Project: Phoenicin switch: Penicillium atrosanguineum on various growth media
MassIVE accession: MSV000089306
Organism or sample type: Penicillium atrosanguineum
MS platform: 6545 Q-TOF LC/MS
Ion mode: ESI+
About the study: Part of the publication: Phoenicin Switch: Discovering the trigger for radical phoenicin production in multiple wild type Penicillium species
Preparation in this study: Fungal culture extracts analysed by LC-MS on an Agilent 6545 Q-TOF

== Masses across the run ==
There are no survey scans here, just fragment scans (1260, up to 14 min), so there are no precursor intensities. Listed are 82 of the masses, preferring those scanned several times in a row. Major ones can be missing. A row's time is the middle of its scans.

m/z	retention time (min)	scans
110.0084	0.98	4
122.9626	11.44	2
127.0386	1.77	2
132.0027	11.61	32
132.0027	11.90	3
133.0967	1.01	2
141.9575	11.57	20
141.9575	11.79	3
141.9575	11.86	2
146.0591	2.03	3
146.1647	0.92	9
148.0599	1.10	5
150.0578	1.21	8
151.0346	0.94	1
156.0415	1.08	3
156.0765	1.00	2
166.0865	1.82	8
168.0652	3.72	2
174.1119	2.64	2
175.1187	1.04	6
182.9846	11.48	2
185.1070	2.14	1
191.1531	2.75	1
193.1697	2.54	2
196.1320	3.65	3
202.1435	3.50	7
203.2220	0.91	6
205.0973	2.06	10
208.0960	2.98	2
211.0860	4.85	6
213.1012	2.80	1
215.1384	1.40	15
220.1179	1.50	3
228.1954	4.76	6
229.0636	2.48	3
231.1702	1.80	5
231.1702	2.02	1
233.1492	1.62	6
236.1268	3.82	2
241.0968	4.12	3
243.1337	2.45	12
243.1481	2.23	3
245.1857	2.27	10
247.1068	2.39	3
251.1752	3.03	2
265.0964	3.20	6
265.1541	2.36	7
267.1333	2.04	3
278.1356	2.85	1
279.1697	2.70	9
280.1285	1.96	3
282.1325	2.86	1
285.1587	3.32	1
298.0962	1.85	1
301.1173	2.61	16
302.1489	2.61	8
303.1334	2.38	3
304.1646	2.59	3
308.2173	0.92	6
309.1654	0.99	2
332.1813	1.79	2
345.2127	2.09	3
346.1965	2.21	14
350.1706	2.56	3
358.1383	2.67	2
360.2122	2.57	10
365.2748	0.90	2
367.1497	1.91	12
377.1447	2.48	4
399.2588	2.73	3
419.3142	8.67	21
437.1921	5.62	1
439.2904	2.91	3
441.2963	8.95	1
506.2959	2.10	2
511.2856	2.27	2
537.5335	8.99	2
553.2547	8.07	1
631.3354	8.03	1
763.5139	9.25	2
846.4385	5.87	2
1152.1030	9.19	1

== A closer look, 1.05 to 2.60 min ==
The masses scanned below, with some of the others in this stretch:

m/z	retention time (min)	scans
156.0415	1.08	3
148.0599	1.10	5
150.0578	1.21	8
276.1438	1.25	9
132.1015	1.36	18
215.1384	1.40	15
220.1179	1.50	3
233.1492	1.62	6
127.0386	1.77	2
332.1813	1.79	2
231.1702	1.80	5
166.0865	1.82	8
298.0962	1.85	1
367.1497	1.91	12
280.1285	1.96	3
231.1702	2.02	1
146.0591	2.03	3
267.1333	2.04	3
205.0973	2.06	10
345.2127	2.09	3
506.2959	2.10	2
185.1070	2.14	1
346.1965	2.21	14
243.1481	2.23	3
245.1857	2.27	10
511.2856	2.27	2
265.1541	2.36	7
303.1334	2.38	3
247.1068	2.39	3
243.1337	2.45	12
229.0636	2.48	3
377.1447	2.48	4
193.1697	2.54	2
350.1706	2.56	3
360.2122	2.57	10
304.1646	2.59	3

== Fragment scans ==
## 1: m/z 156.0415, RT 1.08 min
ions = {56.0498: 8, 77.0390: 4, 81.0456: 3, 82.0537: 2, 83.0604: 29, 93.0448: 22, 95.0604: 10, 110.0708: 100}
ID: Best ion formula, uncertain: C3H11NO4P+. This scan alone may not settle the call. Some main peaks are unassigned, so the spectrum may be mixed.

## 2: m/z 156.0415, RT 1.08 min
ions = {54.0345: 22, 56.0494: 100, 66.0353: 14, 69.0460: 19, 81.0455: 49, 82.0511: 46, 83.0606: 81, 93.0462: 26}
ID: Best ion formula, uncertain: C3H11NO4P+. This scan alone may not settle the call.

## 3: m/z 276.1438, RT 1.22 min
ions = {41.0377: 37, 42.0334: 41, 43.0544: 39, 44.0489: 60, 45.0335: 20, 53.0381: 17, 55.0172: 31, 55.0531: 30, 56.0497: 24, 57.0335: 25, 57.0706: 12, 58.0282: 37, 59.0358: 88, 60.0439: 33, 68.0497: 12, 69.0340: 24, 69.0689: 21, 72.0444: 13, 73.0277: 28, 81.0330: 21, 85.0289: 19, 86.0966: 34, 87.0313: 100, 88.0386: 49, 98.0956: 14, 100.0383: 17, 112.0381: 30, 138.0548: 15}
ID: Best ion formula, uncertain: C12H22NO6+. Confidence 0.83.
Assigned peaks: 138.0548 C7H8NO2+; 100.0383 C4H6NO2+; 98.0956 C6H12N+; 88.0386 C3H6NO2+; 86.0966 C5H12N+; 85.0289 C4H5O2+; 81.0330 C5H5O+; 73.0277 C3H5O2+; 72.0444 C3H6NO+; 69.0689 C5H9+; 69.0340 C4H5O+; 68.0497 C4H6N+; 60.0439 C2H6NO+; 58.0282 C2H4NO+; 57.0706 C4H9+; 57.0335 C3H5O+; 56.0497 C3H6N+; 55.0172 C3H3O+; 53.0381 C4H5+; 45.0335 C2H5O+; 44.0489 C2H6N+; 43.0544 C3H7+; 42.0334 C2H4N+; 41.0377 C3H5+

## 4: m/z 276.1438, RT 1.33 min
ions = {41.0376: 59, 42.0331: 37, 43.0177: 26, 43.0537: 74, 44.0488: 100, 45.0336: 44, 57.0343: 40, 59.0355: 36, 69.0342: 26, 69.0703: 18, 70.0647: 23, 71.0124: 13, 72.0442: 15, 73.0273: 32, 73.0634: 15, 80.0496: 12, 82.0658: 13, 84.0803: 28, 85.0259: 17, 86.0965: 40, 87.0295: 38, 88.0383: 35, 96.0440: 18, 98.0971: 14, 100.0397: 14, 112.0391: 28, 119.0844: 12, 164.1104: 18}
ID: Best ion formula, uncertain: C12H22NO6+. Confidence 0.83.
Assigned peaks: 119.0844 C9H11+; 112.0391 C5H6NO2+; 100.0397 C4H6NO2+; 98.0971 C6H12N+; 96.0440 C5H6NO+; 88.0383 C3H6NO2+; 86.0965 C5H12N+; 84.0803 C5H10N+; 82.0658 C5H8N+; 80.0496 C5H6N+; 72.0442 C3H6NO+; 71.0124 C3H3O2+; 70.0647 C4H8N+; 69.0703 C5H9+; 69.0342 C4H5O+; 57.0343 C3H5O+; 45.0336 C2H5O+; 44.0488 C2H6N+; 43.0537 C3H7+; 43.0177 C2H3O+; 42.0331 C2H4N+; 41.0376 C3H5+

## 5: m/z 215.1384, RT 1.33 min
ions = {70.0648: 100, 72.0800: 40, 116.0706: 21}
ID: C10H19N2O3+; most likely C10H18N2O3 as [M+H]+. No structure assigned. Confidence 0.99. Class: Carboxylic acids and derivatives.
Assigned peaks: 116.0706 C5H10NO2+; 72.0800 C4H10N+; 70.0648 C4H8N+
Possible structures for C10H18N2O3 [M+H]+ (probability): H-Pro-Val-OH, CC(C)C(NC(=O)C1CCCN1)C(=O)O (0.11); other (0.89)

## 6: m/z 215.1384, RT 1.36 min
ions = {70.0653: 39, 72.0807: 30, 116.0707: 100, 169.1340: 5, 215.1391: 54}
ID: [M+H]+ of C10H18N2O3; probably Valylproline, CC(C)C(N)C(=O)N1CCCC1C(=O)O or a near isomer. Confidence 0.76.
Assigned peaks: 215.1391 C10H19N2O3+ precursor; 169.1340 C9H17N2O+; 116.0707 C5H10NO2+; 72.0807 C4H10N+; 70.0653 C4H8N+

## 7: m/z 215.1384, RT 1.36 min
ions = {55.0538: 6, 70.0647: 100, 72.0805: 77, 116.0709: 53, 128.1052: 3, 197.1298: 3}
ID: [M+H]+ of C10H18N2O3; probably Valylproline, CC(C)C(N)C(=O)N1CCCC1C(=O)O or a near isomer. Confidence 0.74.
Assigned peaks: 116.0709 C5H10NO2+; 72.0805 C4H10N+; 70.0647 C4H8N+; 55.0538 C4H7+

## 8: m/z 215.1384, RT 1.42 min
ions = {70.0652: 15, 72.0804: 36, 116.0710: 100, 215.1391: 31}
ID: [M+H]+ of C10H18N2O3; probably Valylproline, CC(C)C(N)C(=O)N1CCCC1C(=O)O or a near isomer. Confidence 0.77.
Assigned peaks: 215.1391 C10H19N2O3+ precursor; 116.0710 C5H10NO2+; 72.0804 C4H10N+; 70.0652 C4H8N+

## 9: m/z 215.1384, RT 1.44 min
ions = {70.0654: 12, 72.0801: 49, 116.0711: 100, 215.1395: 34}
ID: [M+H]+ of C10H18N2O3; probably Valylproline, CC(C)C(N)C(=O)N1CCCC1C(=O)O or a near isomer. Confidence 0.77. Class: Carboxylic acids and derivatives.
Assigned peaks: 215.1395 C10H19N2O3+ precursor; 116.0711 C5H10NO2+; 72.0801 C4H10N+; 70.0654 C4H8N+

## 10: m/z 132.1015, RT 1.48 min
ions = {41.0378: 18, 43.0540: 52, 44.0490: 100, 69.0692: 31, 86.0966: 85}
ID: [M+H]+ of C6H13NO2; a weak lead is Isoleucine, CCC(C)C(N)C(=O)O or something close to it. Confidence 0.66. Class: Carboxylic acids and derivatives.
Assigned peaks: 86.0966 C5H12N+; 69.0692 C5H9+; 44.0490 C2H6N+; 43.0540 C3H7+; 41.0378 C3H5+

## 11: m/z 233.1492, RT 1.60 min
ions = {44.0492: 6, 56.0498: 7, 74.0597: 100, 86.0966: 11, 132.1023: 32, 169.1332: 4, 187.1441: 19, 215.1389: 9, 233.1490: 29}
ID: C10H21N2O4+; most likely C10H20N2O4 as [M+H]+. No structure assigned. Confidence 0.99.
Assigned peaks: 233.1490 C10H21N2O4+ precursor; 215.1389 C10H19N2O3+; 187.1441 C9H19N2O2+; 132.1023 C6H14NO2+; 86.0966 C5H12N+; 74.0597 C3H8NO+; 56.0498 C3H6N+; 44.0492 C2H6N+

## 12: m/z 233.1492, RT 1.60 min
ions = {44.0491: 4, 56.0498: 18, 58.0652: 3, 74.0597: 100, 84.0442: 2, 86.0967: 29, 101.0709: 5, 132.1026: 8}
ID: C10H21N2O4+; most likely C10H20N2O4 as [M+H]+. No structure assigned. Confidence 0.99.
Assigned peaks: 132.1026 C6H14NO2+; 101.0709 C4H9N2O+; 86.0967 C5H12N+; 74.0597 C3H8NO+; 56.0498 C3H6N+

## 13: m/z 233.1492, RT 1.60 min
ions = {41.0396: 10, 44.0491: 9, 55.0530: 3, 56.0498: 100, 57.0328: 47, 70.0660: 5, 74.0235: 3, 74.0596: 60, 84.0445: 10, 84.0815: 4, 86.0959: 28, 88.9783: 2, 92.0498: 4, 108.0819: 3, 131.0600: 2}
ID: [M+H]+ of C10H20N2O4; a weak lead is Threonylleucine, CC(C)CC(NC(=O)C(N)C(C)O)C(=O)O or something close to it. Confidence 0.58. Class: Carboxylic acids and derivatives.
Assigned peaks: 86.0959 C5H12N+; 84.0815 C5H10N+; 84.0445 C4H6NO+; 74.0596 C3H8NO+; 70.0660 C4H8N+; 57.0328 C3H5O+; 56.0498 C3H6N+; 44.0491 C2H6N+
Possible structures for C10H20N2O4 [M+H]+ (probability): Threonylleucine, CC(C)CC(NC(=O)C(N)C(C)O)C(=O)O (0.42); other (0.58)

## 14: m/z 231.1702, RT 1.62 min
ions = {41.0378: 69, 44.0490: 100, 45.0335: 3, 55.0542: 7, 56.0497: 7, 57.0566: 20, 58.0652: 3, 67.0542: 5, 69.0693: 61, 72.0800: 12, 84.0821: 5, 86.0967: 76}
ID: C11H23N2O3+; most likely C11H22N2O3 as [M+H]+. No structure assigned. Confidence 1.00.
Assigned peaks: 86.0967 C5H12N+; 72.0800 C4H10N+; 69.0693 C5H9+; 67.0542 C5H7+; 56.0497 C3H6N+; 55.0542 C4H7+; 44.0490 C2H6N+; 41.0378 C3H5+

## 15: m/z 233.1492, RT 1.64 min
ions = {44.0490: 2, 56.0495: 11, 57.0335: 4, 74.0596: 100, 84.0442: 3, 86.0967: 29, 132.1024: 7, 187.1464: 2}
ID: C10H21N2O4+; most likely C10H20N2O4 as [M+H]+. No structure assigned. Confidence 0.99.
Assigned peaks: 132.1024 C6H14NO2+; 86.0967 C5H12N+; 74.0596 C3H8NO+; 56.0495 C3H6N+

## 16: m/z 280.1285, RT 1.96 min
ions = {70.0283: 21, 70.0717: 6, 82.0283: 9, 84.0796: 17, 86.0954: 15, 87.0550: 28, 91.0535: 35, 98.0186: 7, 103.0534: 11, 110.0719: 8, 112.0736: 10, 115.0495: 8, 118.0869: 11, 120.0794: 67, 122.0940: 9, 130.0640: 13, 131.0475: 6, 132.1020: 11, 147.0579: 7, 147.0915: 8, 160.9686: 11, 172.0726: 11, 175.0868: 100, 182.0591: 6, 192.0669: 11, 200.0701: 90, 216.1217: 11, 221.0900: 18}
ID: [M+H]+ of C13H17N3O4; probably asparaginyl-phenylalanine, NC(=O)CC(N)C(=O)NC(Cc1ccccc1)C(=O)O or a near isomer. Confidence 0.84. Class: Carboxylic acids and derivatives.
Assigned peaks: 200.0701 C12H10NO2+; 192.0669 C13H8N2+•; 182.0591 C12H8NO+; 175.0868 C10H11N2O+; 147.0915 C9H11N2+; 132.1020 C6H14NO2+; 130.0640 C9H8N+; 118.0869 C5H12NO2+; 115.0495 C4H7N2O2+; 110.0719 C5H8N3+; 103.0534 C8H7+; 91.0535 C7H7+; 87.0550 C3H7N2O+; 86.0954 C5H12N+; 82.0283 C4H4NO+; 70.0283 C3H4NO+

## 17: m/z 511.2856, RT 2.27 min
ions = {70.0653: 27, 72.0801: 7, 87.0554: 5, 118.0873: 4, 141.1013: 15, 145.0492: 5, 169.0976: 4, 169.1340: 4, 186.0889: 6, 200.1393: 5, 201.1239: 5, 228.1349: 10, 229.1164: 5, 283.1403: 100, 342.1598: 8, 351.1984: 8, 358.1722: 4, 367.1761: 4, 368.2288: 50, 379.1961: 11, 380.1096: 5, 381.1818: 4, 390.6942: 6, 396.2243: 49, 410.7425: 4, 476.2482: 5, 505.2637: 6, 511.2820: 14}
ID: Best ion formula, uncertain: C23H39N6O7+. This scan alone may not settle the call. Confidence 0.73.
Assigned peaks: 511.2820 C23H39N6O7+ precursor; 476.2482 C23H34N5O6+; 396.2243 C18H30N5O5+; 379.1961 C18H27N4O5+; 368.2288 C17H30N5O4+; 351.1984 C12H27N6O6+; 283.1403 C12H19N4O4+; 228.1349 C10H18N3O3+; 201.1239 C9H17N2O3+; 200.1393 C9H18N3O2+; 169.0976 C8H13N2O2+; 145.0492 C6H9O4+; 141.1013 C7H13N2O+; 87.0554 C3H7N2O+; 72.0801 C4H10N+; 70.0653 C4H8N+

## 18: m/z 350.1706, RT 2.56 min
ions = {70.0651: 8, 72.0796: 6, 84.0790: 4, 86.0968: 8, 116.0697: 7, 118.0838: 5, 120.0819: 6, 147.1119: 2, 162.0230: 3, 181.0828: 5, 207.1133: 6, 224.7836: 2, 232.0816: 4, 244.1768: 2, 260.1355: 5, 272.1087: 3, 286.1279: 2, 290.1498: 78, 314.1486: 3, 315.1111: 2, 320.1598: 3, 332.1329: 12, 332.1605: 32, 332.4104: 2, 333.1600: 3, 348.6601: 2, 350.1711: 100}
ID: Best ion formula, uncertain: C17H24N3O5+. Confidence 0.51.
Assigned peaks: 350.1711 C17H24N3O5+ precursor; 332.1605 C17H22N3O4+; 320.1598 C16H22N3O4+; 290.1498 C15H20N3O3+; 207.1133 C11H15N2O2+; 181.0828 C5H13N2O5+; 116.0697 C5H10NO2+; 86.0968 C5H12N+; 70.0651 C4H8N+

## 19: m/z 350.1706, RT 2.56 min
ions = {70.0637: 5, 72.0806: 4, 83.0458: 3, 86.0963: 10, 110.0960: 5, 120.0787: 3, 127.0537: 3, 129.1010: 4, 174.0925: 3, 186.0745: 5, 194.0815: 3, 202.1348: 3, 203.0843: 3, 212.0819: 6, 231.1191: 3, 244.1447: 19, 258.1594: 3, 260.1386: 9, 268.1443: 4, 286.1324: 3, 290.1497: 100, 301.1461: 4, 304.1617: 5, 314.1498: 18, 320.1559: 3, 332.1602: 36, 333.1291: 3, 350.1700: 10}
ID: Best ion formula, uncertain: C17H24N3O5+. This scan alone may not settle the call. Confidence 0.69.
Assigned peaks: 350.1700 C17H24N3O5+ precursor; 332.1602 C17H22N3O4+; 314.1498 C17H20N3O3+; 290.1497 C15H20N3O3+; 260.1386 C14H18N3O2+; 244.1447 C14H18N3O+; 110.0960 C7H12N+; 86.0963 C5H12N+

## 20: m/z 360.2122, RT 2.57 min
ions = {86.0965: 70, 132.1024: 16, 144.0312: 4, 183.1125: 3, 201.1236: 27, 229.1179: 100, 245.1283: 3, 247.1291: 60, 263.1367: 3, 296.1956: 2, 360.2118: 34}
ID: C16H30N3O6+; most likely C16H29N3O6 as [M+H]+. No structure assigned. Confidence 0.96.
Assigned peaks: 360.2118 C16H30N3O6+ precursor; 247.1291 C10H19N2O5+; 229.1179 C10H17N2O4+; 201.1236 C9H17N2O3+; 132.1024 C6H14NO2+; 86.0965 C5H12N+
Possible structures for C16H29N3O6 [M+H]+ (probability): Ile-Asp-Ile, CCC(C)C(N)C(=O)NC(CC(=O)O)C(=O)NC(C(=O)O)C(C)CC (0.13); Leu-Asp-Ile, CCC(C)C(NC(=O)C(CC(=O)O)NC(=O)C(N)CC(C)C)C(=O)O (0.08); Ile-Asp-Leu, CCC(C)C(N)C(=O)NC(CC(=O)O)C(=O)NC(CC(C)C)C(=O)O (0.06); Leu-Asp-Leu, CC(C)CC(N)C(=O)NC(CC(=O)O)C(=O)NC(CC(C)C)C(=O)O (0.06); other (0.67)

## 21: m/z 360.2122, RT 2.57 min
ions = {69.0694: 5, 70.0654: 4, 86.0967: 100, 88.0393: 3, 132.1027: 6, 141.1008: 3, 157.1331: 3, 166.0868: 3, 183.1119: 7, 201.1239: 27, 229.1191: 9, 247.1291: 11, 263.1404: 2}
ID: C16H30N3O6+; most likely C16H29N3O6 as [M+H]+. No structure assigned. Confidence 0.99.
Assigned peaks: 247.1291 C10H19N2O5+; 229.1191 C10H17N2O4+; 201.1239 C9H17N2O3+; 183.1119 C9H15N2O2+; 132.1027 C6H14NO2+; 86.0967 C5H12N+; 69.0694 C5H9+
Possible structures for C16H29N3O6 [M+H]+ (probability): Ile-Asp-Ile, CCC(C)C(N)C(=O)NC(CC(=O)O)C(=O)NC(C(=O)O)C(C)CC (0.13); Leu-Asp-Ile, CCC(C)C(NC(=O)C(CC(=O)O)NC(=O)C(N)CC(C)C)C(=O)O (0.08); Ile-Asp-Leu, CCC(C)C(N)C(=O)NC(CC(=O)O)C(=O)NC(CC(C)C)C(=O)O (0.06); Leu-Asp-Leu, CC(C)CC(N)C(=O)NC(CC(=O)O)C(=O)NC(CC(C)C)C(=O)O (0.06); other (0.67)

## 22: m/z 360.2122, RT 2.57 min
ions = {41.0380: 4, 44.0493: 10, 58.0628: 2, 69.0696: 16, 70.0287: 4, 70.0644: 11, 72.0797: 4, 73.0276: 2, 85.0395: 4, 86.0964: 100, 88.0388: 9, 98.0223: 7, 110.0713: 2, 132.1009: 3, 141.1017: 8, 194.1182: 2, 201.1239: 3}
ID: Best ion formula, uncertain: C16H30N3O6+. Confidence 0.60.
Assigned peaks: 141.1017 C7H13N2O+; 88.0388 C3H6NO2+; 86.0964 C5H12N+; 70.0644 C4H8N+; 70.0287 C3H4NO+; 69.0696 C5H9+; 44.0493 C2H6N+
Possible structures for C16H29N3O6 [M+H]+ (probability): Ile-Asp-Ile, CCC(C)C(N)C(=O)NC(CC(=O)O)C(=O)NC(C(=O)O)C(C)CC (0.15); Ile-Asp-Leu, CCC(C)C(N)C(=O)NC(CC(=O)O)C(=O)NC(CC(C)C)C(=O)O (0.10); Leu-Asp-Ile, CCC(C)C(NC(=O)C(CC(=O)O)NC(=O)C(N)CC(C)C)C(=O)O (0.10); Ile-Ile-Asp, CCC(C)C(N)C(=O)NC(C(=O)NC(CC(=O)O)C(=O)O)C(C)CC (0.07); Leu-Asp-Leu, CC(C)CC(N)C(=O)NC(CC(=O)O)C(=O)NC(CC(C)C)C(=O)O (0.05); other (0.53)

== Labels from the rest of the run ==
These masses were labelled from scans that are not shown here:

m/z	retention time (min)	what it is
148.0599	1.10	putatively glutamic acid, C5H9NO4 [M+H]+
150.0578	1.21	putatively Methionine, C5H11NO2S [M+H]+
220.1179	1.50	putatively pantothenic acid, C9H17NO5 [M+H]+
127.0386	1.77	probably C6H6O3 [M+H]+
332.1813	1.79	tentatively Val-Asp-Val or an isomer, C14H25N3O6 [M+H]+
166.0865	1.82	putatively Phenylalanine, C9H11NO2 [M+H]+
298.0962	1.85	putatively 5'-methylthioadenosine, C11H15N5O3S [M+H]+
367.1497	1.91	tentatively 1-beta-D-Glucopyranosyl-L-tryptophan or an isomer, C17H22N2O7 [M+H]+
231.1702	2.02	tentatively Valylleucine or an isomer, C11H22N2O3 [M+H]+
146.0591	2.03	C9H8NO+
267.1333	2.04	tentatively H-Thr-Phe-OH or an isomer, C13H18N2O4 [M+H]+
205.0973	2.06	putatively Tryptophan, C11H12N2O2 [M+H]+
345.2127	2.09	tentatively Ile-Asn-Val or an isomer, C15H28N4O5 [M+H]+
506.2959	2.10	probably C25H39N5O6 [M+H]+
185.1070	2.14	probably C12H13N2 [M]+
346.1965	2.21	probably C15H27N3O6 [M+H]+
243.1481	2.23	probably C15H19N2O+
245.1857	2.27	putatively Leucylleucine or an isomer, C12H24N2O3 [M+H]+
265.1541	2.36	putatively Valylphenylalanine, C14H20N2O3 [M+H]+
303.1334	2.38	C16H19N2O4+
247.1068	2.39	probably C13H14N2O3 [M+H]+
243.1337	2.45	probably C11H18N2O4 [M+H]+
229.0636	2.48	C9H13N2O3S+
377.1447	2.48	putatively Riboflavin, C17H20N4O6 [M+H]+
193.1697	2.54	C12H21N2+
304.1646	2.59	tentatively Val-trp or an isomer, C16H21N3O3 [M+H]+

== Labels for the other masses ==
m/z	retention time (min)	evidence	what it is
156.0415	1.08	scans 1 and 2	tentatively C3H11NO4P+ (the spectrum may be mixed)
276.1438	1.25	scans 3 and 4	tentatively C12H22NO6+
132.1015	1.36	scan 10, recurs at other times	tentatively Isoleucine or an isomer, C6H13NO2 [M+H]+ (perhaps background, or a peak's tail)
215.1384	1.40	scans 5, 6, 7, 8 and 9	likely Valylproline or an isomer, C10H18N2O3 [M+H]+
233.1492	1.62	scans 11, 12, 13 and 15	tentatively Threonylleucine or an isomer, C10H20N2O4 [M+H]+
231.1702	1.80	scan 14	probably C11H22N2O3 [M+H]+
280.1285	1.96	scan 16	likely asparaginyl-phenylalanine or an isomer, C13H17N3O4 [M+H]+
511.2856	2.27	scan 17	tentatively C23H39N6O7+
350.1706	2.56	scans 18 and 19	tentatively C17H24N3O5+
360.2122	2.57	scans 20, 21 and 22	probably C16H29N3O6 [M+H]+